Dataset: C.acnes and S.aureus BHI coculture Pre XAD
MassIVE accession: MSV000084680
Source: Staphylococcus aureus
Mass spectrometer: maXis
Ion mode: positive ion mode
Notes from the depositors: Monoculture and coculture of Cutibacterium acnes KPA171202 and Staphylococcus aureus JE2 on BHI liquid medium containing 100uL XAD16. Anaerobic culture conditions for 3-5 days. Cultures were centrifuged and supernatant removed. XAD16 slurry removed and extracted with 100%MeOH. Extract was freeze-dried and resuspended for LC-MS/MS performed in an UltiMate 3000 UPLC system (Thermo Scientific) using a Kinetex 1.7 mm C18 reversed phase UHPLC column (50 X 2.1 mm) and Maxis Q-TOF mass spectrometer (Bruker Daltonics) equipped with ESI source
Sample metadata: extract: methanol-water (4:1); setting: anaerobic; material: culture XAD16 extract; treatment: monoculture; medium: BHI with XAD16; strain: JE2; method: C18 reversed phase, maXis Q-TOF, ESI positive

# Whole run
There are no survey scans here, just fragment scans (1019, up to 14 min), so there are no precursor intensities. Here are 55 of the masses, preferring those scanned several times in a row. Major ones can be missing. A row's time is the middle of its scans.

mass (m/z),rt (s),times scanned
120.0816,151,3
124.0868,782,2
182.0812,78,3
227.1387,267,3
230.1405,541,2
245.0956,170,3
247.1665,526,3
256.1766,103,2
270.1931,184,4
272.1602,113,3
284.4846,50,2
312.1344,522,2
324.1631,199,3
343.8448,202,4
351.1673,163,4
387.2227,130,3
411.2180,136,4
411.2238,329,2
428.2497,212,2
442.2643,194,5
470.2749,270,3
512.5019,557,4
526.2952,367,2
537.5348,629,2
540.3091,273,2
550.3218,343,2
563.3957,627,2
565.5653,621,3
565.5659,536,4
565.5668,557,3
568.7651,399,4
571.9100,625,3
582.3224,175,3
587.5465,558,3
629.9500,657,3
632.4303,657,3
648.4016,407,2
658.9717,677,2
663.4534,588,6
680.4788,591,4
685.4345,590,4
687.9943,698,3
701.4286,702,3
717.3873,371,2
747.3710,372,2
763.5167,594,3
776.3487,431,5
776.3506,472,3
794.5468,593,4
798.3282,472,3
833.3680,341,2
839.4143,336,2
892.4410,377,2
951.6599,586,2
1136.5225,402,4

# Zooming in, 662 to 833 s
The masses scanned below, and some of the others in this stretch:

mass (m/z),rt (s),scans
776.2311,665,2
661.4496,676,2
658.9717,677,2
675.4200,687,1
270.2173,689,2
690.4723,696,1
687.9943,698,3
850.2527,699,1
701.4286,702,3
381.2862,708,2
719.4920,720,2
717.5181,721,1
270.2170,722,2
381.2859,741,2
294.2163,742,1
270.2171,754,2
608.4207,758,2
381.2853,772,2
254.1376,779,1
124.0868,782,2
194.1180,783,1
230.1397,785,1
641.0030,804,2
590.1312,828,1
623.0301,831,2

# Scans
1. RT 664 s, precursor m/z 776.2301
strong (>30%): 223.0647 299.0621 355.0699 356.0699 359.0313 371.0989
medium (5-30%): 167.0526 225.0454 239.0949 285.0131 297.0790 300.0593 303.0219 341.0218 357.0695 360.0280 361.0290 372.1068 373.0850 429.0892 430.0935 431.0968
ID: Reads as siloxane background ion.

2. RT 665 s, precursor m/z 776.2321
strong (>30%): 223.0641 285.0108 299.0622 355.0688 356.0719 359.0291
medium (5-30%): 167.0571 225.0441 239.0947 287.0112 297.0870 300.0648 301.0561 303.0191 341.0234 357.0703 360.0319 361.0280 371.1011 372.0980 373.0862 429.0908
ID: Reads as siloxane background ion.

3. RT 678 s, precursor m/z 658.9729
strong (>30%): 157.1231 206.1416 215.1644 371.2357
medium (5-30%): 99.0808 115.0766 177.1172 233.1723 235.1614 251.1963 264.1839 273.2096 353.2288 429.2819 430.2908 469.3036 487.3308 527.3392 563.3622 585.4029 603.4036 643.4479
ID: Fragments with one fitting formula: 157.1231 C9H17O2+, 99.0808 C6H11O+.

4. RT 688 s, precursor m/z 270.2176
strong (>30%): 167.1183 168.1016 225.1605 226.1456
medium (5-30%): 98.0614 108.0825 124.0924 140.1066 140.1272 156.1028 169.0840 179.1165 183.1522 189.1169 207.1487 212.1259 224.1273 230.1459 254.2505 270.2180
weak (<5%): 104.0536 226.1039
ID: Neutral losses: C2H7N to 225.1605. Fragments: 225.1605 C12H21N2O2+, 168.1016 C9H14NO2+, 167.1183 C9H15N2O+. Best ion formula, uncertain: C14H28N3O2+.

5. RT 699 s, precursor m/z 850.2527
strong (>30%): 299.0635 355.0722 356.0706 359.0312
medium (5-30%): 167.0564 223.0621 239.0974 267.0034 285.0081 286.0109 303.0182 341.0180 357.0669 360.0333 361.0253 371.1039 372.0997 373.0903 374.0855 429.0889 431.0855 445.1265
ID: Reads as siloxane background ion.

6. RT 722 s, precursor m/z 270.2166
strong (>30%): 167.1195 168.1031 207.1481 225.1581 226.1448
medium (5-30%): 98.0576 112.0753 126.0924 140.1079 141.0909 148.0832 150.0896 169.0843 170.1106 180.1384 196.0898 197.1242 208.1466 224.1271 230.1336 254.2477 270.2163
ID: Neutral losses: C2H7N to 225.1581. Best ion formula, uncertain: C14H28N3O2+. The call may need more than this one scan.

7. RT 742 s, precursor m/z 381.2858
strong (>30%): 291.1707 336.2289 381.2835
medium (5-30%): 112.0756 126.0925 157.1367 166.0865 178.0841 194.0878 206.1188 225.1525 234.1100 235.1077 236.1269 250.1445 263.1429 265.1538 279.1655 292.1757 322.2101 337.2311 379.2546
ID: Neutral losses: C2H7N to 336.2289. Fragments with one fitting formula: 112.0756 C6H10NO+.

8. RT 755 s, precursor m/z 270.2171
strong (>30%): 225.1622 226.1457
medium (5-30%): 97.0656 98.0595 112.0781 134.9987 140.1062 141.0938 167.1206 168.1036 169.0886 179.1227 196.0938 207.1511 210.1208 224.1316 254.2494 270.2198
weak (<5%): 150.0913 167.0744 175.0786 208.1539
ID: Best ion formula, uncertain: C14H28N3O2+. The call may need more than this one scan. Some main peaks are unassigned, so the spectrum may be mixed.

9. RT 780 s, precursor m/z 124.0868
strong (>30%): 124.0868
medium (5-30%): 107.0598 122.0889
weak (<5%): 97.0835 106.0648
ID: C6H10N3+; most likely C6H9N3 as [M+H]+. No structure assigned.
Chance of each structure for C6H9N3 [M+H]+: benzene-1,2,4-triamine, Nc1ccc(N)c(N)c1 (0.12); benzene-1,3,5-triamine, Nc1cc(N)cc(N)c1 (0.11); benzene-1,2,3-triamine, Nc1cccc(N)c1N (0.06); not listed (0.71)

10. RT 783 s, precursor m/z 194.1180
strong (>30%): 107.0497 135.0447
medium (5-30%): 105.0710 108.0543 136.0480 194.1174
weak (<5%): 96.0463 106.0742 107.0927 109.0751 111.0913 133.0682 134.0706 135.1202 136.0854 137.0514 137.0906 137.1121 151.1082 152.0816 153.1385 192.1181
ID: Neutral losses: C3H9N to 135.0447. Best ion formula, uncertain: C11H16NO2+. A better scan would help confirm this.

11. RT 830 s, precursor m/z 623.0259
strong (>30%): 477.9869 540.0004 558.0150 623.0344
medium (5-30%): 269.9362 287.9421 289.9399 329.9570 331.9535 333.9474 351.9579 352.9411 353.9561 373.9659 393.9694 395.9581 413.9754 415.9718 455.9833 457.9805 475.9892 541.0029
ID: Reads as inorganic or metal-containing ion.

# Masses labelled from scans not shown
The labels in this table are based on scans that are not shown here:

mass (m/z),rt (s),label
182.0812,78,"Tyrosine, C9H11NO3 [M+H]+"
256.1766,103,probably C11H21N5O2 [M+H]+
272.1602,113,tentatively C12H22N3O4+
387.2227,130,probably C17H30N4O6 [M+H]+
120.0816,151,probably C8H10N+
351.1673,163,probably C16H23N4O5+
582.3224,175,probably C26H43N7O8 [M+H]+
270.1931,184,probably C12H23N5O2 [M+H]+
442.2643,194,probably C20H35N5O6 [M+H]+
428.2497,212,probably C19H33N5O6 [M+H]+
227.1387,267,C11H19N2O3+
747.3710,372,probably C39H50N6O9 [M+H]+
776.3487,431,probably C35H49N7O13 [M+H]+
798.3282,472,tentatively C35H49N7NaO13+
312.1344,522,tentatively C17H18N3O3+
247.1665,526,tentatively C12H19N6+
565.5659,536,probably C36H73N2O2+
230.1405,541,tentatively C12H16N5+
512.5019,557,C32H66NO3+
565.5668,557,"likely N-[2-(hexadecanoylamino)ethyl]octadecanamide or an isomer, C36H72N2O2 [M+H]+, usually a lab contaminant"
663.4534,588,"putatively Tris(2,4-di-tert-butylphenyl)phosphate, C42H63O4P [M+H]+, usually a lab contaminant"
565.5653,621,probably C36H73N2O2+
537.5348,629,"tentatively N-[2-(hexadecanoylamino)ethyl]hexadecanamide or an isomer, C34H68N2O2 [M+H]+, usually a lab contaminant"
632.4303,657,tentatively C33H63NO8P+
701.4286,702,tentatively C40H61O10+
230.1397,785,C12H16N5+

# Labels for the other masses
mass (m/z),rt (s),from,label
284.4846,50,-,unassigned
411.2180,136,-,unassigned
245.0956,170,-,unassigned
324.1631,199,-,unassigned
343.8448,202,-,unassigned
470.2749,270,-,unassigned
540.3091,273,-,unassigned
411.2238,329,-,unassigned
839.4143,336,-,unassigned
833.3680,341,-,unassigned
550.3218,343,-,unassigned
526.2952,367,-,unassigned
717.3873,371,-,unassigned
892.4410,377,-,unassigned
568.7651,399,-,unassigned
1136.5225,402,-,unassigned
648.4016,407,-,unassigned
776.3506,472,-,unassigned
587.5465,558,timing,"probably [M+Na]+ of the molecule that gives 565.5668 (likely N-[2-(hexadecanoylamino)ethyl]octadecanamide or an isomer), usually a lab contaminant"
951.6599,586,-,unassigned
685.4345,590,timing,"probably [M+Na]+ of the molecule that gives 663.4534 (putatively Tris(2,4-di-tert-butylphenyl)phosphate), usually a lab contaminant"
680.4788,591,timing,"probably [M+NH4]+ of the molecule that gives 663.4534 (putatively Tris(2,4-di-tert-butylphenyl)phosphate), usually a lab contaminant"
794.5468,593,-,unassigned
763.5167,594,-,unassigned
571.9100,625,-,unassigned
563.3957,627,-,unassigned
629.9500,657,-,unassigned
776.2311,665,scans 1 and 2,probably a siloxane background ion
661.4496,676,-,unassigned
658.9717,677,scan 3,unassigned
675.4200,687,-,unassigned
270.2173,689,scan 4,tentatively C14H28N3O2+
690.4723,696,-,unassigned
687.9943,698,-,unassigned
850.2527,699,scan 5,probably a siloxane background ion
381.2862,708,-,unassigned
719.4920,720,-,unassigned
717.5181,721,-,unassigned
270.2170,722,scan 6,tentatively C14H28N3O2+
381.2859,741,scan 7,unassigned
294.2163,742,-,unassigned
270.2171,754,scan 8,tentatively C14H28N3O2+ (the spectrum may be mixed)
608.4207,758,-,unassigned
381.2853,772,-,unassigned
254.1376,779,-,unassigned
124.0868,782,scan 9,probably C6H9N3 [M+H]+
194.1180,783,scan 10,tentatively C11H16NO2+
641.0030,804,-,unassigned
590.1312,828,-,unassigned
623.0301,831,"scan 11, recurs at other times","probably an inorganic or metal-containing ion (perhaps background, or a peak's tail)"

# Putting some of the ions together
- At 557 s, 2 masses probably come from one molecule, likely N-[2-(hexadecanoylamino)ethyl]octadecanamide or an isomer (C36H72N2O2), usually a lab contaminant: 565.5668 [M+H]+ and 587.5465 [M+Na]+.
- At 588 s, 3 masses probably come from one molecule, putatively Tris(2,4-di-tert-butylphenyl)phosphate (C42H63O4P), usually a lab contaminant: 663.4534 [M+H]+, 685.4345 [M+Na]+ and 680.4788 [M+NH4]+.